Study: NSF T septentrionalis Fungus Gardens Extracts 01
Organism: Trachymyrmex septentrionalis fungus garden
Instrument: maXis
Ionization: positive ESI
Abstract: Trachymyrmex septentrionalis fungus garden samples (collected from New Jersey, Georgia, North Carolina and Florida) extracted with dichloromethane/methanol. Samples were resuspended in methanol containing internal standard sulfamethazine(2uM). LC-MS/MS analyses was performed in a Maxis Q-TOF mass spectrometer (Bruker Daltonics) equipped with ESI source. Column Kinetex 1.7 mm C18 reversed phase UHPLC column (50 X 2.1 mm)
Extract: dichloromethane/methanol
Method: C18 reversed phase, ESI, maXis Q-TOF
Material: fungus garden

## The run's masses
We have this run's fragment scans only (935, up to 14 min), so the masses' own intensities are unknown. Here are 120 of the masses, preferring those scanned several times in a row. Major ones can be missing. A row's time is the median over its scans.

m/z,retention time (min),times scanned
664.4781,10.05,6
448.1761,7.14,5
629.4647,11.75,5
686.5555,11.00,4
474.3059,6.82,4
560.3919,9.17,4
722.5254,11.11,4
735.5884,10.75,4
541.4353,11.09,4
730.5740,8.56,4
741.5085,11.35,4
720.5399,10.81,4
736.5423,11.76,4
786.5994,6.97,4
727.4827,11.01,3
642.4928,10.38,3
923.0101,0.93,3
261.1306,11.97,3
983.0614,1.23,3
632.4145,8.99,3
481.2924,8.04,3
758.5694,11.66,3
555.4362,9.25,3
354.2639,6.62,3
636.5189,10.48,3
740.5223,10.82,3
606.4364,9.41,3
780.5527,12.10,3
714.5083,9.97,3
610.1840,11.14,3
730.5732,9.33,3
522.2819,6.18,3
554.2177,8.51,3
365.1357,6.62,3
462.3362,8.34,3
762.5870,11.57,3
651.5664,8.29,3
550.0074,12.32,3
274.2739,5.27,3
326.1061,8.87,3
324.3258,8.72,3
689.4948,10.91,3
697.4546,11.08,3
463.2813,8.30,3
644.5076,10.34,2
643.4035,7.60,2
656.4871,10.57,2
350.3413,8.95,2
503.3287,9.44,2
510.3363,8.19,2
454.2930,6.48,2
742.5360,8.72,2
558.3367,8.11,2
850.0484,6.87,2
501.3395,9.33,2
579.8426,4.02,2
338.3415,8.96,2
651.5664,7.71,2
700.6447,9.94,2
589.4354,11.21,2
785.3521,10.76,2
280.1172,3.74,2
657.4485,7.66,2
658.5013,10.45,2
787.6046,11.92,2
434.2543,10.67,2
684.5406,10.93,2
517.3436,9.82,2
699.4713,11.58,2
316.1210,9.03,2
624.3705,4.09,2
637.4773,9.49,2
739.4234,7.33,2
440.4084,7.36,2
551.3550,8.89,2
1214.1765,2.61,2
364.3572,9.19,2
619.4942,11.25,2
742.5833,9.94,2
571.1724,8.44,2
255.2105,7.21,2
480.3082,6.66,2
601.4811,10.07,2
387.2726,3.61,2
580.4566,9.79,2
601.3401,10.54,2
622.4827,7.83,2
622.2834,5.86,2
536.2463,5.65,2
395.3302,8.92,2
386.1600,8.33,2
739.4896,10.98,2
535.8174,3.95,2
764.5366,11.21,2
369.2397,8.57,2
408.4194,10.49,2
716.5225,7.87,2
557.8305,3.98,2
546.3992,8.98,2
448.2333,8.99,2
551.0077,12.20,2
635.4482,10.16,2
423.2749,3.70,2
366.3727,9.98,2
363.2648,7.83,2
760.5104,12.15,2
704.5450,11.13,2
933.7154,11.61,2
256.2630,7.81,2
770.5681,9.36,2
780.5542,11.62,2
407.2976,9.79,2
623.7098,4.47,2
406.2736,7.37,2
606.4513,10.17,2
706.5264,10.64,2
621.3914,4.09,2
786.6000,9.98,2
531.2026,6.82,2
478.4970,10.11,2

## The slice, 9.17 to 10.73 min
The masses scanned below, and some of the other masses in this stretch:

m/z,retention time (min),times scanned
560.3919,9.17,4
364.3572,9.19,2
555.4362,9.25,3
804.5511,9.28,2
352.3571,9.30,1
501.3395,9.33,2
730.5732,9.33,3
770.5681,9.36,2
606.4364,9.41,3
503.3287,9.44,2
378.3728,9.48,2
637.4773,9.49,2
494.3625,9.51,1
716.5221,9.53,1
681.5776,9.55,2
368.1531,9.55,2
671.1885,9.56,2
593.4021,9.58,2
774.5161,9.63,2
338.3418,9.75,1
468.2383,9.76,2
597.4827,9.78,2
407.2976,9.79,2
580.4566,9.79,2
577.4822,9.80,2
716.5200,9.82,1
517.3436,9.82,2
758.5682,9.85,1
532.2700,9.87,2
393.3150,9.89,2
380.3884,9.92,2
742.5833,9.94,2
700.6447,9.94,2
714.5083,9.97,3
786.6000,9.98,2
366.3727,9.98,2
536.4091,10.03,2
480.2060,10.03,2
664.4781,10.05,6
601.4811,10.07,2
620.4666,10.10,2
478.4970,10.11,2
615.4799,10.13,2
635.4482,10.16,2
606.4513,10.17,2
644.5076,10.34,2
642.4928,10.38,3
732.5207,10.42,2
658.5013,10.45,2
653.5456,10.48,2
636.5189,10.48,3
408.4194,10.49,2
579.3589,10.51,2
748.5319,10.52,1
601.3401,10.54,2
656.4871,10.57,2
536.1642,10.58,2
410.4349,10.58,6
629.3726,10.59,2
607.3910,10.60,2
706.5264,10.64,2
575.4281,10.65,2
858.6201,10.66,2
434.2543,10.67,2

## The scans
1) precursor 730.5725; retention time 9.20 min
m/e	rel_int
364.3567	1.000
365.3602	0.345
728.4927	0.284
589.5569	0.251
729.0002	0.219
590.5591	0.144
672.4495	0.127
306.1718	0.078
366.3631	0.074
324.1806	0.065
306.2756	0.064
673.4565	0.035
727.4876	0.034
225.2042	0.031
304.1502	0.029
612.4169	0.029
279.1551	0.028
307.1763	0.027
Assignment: Tentatively the lipid PE O-36:2 (C41H80NO7P, [M+H]+). Estimated probability 0.57.
Fragment ions: m/z 364.3567 C24H46NO+ | m/z 589.5569 C39H73O3+

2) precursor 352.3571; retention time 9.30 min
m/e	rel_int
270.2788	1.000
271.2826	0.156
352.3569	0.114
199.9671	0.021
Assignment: Likely formula C23H45NO ([M+H]+, ion C23H46NO+). Estimated probability 0.91.
Ranked candidates for C23H45NO [M+H]+: N-cyclohexylheptadecanamide, CCCCCCCCCCCCCCCCC(=O)NC1CCCCC1 25% | CCCCCCCCCCCCCCCC(=O)N(C)C1CCCCC1 (in silico) 4% | none of these 71%
Fragment ions: m/z 270.2788 C17H36NO+ (loss of C6H10) | m/z 352.3569 C23H46NO+ precursor

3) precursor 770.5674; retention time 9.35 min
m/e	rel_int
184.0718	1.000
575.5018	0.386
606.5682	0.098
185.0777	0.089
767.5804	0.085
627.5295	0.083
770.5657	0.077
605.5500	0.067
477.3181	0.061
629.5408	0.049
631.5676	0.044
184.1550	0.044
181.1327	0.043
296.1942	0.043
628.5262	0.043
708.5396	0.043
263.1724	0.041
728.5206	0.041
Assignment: Best ion formula, uncertain: C43H81NO8P+.

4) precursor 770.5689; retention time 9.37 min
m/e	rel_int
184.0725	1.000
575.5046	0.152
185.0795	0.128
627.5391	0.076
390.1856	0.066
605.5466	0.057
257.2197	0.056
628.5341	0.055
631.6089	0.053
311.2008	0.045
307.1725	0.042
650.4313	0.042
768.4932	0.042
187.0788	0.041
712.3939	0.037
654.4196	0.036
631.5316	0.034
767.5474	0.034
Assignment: The ion is C43H81NO8P+. Estimated probability 0.95.
Fragment ions: m/z 184.0725 C5H15NO4P+ | m/z 311.2008 C21H27O2+ | m/z 575.5046 C37H67O4+

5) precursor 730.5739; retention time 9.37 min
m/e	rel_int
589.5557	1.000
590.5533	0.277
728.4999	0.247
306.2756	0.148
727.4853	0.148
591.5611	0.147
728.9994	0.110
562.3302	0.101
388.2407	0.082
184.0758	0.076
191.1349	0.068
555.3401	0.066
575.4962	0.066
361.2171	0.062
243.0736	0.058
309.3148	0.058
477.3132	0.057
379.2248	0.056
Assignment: The ion is C41H81NO7P+. Estimated probability 0.99. Class: Glycerophospholipids.
Fragment ions: m/z 184.0758 C12H10NO+ | m/z 309.3148 C21H41O+ | m/z 589.5557 C39H73O3+

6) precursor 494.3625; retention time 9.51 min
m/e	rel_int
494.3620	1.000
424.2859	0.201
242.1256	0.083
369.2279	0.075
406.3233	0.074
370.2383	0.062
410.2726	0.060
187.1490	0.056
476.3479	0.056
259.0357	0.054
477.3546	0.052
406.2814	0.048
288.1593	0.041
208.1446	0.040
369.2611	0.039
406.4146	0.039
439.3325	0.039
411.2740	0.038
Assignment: Best ion formula, uncertain: C32H48NO3+.

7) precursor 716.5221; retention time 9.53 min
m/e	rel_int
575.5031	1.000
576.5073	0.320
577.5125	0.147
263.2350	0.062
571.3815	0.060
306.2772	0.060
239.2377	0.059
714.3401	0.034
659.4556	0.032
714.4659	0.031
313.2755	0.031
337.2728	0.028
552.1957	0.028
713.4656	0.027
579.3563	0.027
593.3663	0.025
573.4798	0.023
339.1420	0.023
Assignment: [M+H]+ of PE 34:2, C39H74NO8P (rule-based lipid annotation).
Fragment ions: m/z 239.2377 C16H31O+ | m/z 575.5031 C37H67O4+

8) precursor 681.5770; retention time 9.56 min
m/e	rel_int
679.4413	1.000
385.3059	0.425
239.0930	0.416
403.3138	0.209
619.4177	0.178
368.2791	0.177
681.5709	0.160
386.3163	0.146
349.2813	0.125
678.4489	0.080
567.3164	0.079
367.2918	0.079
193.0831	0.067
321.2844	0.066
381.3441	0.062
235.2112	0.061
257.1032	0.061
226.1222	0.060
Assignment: Best ion formula, uncertain: C40H77N2O6+. This scan alone may not settle the call.

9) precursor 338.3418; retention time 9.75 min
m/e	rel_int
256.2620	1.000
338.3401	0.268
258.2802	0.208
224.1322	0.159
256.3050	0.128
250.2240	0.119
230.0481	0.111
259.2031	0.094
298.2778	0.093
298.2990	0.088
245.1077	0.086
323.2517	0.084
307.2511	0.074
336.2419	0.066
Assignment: The ion is C22H44NO+. Estimated probability 0.93.
Ranked candidates for C22H43NO [M+H]+: N-cyclohexylhexadecanamide, CCCCCCCCCCCCCCCC(=O)NC1CCCCC1 23% | none of these 77%
Fragment ions: m/z 256.2620 C16H34NO+ (loss of C6H10) | m/z 258.2802 C16H36NO+ (loss of C6H8) | m/z 338.3401 C22H44NO+ precursor

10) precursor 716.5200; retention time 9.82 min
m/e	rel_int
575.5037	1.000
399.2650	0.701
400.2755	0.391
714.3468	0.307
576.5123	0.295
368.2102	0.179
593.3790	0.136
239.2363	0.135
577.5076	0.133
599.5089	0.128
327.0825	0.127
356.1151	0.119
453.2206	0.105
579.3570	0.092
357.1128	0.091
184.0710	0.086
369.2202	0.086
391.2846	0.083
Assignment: Best ion formula, uncertain: C39H75NO8P+. Estimated probability 0.85.
Fragment ions: m/z 239.2363 C16H31O+ | m/z 368.2102 C20H33O4P+• | m/z 391.2846 C24H39O4+ | m/z 399.2650 C22H40O4P+ | m/z 575.5037 C37H67O4+ | m/z 576.5123 C33H71NO4P+

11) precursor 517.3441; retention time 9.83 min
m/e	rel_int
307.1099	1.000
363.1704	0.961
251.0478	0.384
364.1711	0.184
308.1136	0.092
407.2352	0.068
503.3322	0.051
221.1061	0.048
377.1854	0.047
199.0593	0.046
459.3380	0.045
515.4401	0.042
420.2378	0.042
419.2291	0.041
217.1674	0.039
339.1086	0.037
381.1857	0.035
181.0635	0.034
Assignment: Likely formula C31H49O4P ([M+H]+, ion C31H50O4P+). Estimated probability 0.91.
Ranked candidates for C31H49O4P [M+H]+: CC(C)OP(=O)(Oc1ccc(C(C)(C)C)cc1C(C)(C)C)Oc1ccc(C(C)(C)C)cc1C(C)(C)C (in silico) 14% | CCCOP(=O)(Oc1ccc(C(C)(C)C)cc1C(C)(C)C)Oc1ccc(C(C)(C)C)cc1C(C)(C)C (in silico) 6% | none of these 80%
Fragment ions: m/z 307.1099 C16H20O4P+ | m/z 363.1704 C20H28O4P+ | m/z 377.1854 C21H30O4P+ | m/z 407.2352 C23H36O4P+

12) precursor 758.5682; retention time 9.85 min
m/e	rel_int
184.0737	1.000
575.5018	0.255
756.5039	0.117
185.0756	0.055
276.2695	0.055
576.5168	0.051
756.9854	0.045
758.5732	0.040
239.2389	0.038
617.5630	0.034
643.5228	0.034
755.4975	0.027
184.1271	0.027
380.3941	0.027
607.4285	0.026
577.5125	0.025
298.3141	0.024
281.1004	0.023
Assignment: Lipid: PC 34:2 (C42H80NO8P, [M+H]+).
Fragment ions: m/z 184.0737 C5H15NO4P+ | m/z 276.2695 C19H34N+ | m/z 575.5018 C37H67O4+ | m/z 758.5732 C42H81NO8P+ precursor

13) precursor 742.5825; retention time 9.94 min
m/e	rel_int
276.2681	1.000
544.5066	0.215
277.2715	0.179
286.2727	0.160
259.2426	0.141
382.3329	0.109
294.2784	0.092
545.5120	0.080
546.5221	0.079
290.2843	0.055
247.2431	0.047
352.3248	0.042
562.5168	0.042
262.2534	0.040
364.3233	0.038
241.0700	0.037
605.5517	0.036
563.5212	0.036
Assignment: [M+H]+ of HexCer 36:2;O3, C42H79NO9. Estimated probability 0.95.
Fragment ions: m/z 259.2426 C19H31+ | m/z 262.2534 C18H32N+ | m/z 276.2681 C19H34N+ | m/z 286.2727 C17H36NO2+ | m/z 290.2843 C20H36N+ | m/z 294.2784 C19H36NO+ | m/z 382.3329 C23H44NO3+ | m/z 544.5066 C36H66NO2+ | m/z 546.5221 C36H68NO2+ | m/z 562.5168 C36H68NO3+

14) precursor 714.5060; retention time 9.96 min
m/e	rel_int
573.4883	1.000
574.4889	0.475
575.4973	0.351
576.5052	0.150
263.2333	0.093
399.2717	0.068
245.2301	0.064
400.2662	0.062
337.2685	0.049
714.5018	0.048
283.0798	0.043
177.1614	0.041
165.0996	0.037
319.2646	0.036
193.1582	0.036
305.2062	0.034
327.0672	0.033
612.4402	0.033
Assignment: phosphatidylethanolamine; PE 34:3; C39H72NO8P; [M+H]+. Only the total of carbons and double bonds is known.
Fragment ions: m/z 573.4883 C37H65O4+ | m/z 714.5018 C39H73NO8P+ precursor

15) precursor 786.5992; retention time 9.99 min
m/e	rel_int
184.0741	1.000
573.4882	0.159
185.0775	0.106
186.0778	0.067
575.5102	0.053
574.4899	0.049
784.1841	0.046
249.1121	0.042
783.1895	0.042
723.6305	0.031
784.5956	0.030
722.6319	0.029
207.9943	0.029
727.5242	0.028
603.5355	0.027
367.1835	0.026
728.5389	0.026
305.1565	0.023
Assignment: The ion is C44H85NO8P+. This scan alone may not settle the call. Estimated probability 0.98.
Fragment ions: m/z 184.0741 C5H15NO4P+ | m/z 249.1121 C14H17O4+ | m/z 573.4882 C37H65O4+

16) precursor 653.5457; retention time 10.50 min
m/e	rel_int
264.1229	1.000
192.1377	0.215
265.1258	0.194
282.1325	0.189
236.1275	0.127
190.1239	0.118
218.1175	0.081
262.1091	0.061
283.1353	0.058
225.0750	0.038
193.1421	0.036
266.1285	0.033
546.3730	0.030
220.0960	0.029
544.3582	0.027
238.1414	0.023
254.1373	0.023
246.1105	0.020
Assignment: Best ion formula, uncertain: C38H73N2O6+. Another ion of the same compound would help confirm this. Estimated probability 0.68.
Fragment ions: m/z 192.1377 C12H18NO+ | m/z 218.1175 C13H16NO2+ | m/z 236.1275 C13H18NO3+ | m/z 264.1229 C14H18NO4+ | m/z 282.1325 C14H20NO5+

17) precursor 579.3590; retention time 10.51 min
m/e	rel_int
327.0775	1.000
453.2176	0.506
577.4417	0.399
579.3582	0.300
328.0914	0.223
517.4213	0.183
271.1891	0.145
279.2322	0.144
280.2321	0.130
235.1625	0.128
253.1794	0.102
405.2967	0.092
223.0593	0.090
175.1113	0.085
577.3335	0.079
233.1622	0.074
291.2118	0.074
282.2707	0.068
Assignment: Best ion formula, uncertain: C36H52O4P+. Estimated probability 0.67.
Ranked candidates for C36H51O4P [M+H]+: bis(2-nonylphenyl) phenyl phosphate, CCCCCCCCCc1ccccc1OP(=O)(Oc1ccccc1)Oc1ccccc1CCCCCCCCC 20% | bis(4-nonylphenyl) phenyl phosphate, CCCCCCCCCc1ccc(OP(=O)(Oc2ccccc2)Oc2ccc(CCCCCCCCC)cc2)cc1 8% | none of these 72%
Fragment ions: m/z 175.1113 C12H15O+ | m/z 291.2118 C22H27+ | m/z 327.0775 C18H16O4P+ | m/z 453.2176 C27H34O4P+ | m/z 579.3582 C36H52O4P+ precursor

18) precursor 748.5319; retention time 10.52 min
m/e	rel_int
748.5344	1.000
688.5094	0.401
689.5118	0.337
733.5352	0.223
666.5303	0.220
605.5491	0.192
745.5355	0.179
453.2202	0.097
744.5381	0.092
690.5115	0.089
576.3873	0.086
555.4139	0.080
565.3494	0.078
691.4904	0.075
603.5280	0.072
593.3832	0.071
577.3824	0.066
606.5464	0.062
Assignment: Best ion formula, uncertain: C41H75NNaO9+. Another ion of the same compound would help confirm this.

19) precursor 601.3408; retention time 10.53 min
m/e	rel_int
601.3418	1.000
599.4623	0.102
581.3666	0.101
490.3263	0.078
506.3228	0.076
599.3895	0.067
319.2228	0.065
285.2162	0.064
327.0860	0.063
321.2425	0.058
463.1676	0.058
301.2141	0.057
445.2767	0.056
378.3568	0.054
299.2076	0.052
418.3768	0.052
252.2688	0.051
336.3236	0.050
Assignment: Best ion formula, uncertain: C36H51NaO4P+. Another ion of the same compound would help confirm this.

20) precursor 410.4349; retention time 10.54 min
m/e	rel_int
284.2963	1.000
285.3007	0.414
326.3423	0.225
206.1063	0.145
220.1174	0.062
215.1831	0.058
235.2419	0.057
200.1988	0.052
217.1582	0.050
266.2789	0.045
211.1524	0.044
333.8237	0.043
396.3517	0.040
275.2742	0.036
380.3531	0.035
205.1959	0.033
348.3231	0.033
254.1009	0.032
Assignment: Best ion formula, uncertain: C27H56NO+.

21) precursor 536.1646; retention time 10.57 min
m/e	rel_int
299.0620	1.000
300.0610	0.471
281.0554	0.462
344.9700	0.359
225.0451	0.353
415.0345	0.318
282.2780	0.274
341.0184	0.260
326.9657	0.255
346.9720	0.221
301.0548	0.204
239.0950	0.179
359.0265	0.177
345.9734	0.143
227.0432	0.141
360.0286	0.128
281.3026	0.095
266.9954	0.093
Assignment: Likely siloxane background ion. Estimated probability 0.95.

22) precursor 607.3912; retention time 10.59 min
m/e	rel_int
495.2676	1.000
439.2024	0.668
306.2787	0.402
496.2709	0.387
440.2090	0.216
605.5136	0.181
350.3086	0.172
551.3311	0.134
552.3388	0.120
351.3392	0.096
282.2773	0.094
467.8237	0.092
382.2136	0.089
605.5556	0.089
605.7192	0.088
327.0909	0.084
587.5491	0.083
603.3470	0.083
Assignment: Best ion formula, uncertain: C38H56O4P+. Estimated probability 0.57.
Fragment ions: m/z 439.2024 C26H32O4P+ | m/z 440.2090 C26H33O4P+• | m/z 495.2676 C30H40O4P+

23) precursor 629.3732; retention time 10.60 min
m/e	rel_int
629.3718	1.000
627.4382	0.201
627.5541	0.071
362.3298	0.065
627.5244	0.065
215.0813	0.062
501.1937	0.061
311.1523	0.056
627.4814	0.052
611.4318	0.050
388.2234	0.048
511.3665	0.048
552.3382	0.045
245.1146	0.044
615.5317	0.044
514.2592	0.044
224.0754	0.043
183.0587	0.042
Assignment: Best ion formula, uncertain: C38H55NaO4P+. Another ion of the same compound would help confirm this.

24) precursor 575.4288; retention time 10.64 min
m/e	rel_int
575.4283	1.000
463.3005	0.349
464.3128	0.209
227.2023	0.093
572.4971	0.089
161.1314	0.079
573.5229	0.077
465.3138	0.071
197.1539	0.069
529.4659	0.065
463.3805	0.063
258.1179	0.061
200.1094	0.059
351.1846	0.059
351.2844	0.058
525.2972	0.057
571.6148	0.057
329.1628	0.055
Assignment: Best ion formula, uncertain: C33H60NaO6+. This scan alone may not settle the call.

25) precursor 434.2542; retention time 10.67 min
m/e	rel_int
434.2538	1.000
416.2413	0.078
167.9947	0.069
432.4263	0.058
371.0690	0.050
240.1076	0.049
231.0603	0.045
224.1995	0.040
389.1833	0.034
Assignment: Best ion formula, uncertain: C24H36NO6+. This scan alone may not settle the call.

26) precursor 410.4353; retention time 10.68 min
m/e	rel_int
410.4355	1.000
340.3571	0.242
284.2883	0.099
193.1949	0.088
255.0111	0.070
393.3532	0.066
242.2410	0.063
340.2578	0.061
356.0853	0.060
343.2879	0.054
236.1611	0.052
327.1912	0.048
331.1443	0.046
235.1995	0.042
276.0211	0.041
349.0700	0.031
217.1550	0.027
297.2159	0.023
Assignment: Best ion formula, uncertain: C27H56NO+.

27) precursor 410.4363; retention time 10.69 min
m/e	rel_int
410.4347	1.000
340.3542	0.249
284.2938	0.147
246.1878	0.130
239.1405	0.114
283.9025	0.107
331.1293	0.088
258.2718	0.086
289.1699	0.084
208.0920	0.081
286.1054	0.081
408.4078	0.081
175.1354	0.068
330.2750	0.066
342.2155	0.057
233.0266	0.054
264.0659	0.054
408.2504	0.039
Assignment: Best ion formula, uncertain: C27H56NO+. This scan alone may not settle the call.

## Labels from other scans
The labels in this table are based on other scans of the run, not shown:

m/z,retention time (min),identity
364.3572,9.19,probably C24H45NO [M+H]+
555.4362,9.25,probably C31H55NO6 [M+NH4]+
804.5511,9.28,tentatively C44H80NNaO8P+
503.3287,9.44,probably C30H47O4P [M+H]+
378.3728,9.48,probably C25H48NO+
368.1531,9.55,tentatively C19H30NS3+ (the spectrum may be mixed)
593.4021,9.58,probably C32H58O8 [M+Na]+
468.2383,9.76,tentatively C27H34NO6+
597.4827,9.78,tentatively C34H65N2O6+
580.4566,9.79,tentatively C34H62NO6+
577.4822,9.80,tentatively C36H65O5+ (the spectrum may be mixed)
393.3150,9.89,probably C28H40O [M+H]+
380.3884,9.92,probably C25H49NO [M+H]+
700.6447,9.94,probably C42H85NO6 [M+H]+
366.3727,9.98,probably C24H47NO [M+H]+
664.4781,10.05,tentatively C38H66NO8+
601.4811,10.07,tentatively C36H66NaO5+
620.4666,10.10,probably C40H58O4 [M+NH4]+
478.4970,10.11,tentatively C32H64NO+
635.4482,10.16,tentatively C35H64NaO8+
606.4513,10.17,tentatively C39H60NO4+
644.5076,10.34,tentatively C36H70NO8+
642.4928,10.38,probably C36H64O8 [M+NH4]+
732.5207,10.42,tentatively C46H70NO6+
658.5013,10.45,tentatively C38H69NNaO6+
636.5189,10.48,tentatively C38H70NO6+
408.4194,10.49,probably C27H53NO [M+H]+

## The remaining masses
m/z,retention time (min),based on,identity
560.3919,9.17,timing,probably [M+Na]+ of the molecule that gives 555.4362 (C31H55NO6)
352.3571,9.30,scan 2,probably C23H45NO [M+H]+
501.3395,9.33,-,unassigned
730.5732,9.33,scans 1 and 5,"tentatively PE O-36:2, C41H80NO7P [M+H]+"
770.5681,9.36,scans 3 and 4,tentatively C43H81NO8P+
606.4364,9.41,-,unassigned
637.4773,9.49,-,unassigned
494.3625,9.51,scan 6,tentatively C32H48NO3+
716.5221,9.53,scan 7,"PE 34:2, C39H74NO8P [M+H]+"
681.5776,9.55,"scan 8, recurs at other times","tentatively C40H77N2O6+ (perhaps background, or a peak's tail)"
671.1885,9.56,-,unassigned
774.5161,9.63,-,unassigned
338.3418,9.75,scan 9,C22H44NO+
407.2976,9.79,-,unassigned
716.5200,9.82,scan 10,tentatively C39H75NO8P+
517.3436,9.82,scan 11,probably C31H49O4P [M+H]+
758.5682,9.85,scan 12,"PC 34:2, C42H80NO8P [M+H]+"
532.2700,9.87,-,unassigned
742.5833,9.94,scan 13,"HexCer 36:2;O3, C42H79NO9 [M+H]+"
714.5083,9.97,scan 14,"PE 34:3, C39H72NO8P [M+H]+"
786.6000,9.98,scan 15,probably C44H85NO8P+
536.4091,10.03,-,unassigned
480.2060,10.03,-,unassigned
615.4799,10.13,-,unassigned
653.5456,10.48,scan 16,tentatively C38H73N2O6+
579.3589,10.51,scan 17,tentatively C36H52O4P+
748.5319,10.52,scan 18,tentatively C41H75NNaO9+
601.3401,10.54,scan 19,tentatively C36H51NaO4P+
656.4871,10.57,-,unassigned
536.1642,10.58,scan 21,probably a siloxane background ion
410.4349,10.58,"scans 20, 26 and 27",tentatively C27H56NO+
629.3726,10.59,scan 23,tentatively C38H55NaO4P+
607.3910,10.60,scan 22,tentatively C38H56O4P+
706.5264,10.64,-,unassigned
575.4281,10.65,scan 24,tentatively C33H60NaO6+
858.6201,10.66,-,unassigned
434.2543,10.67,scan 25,tentatively C24H36NO6+

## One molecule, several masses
- At 9.25 min, 2 masses probably come from one molecule, C31H55NO6: 555.4362 [M+NH4]+ and 560.3919 [M+Na]+.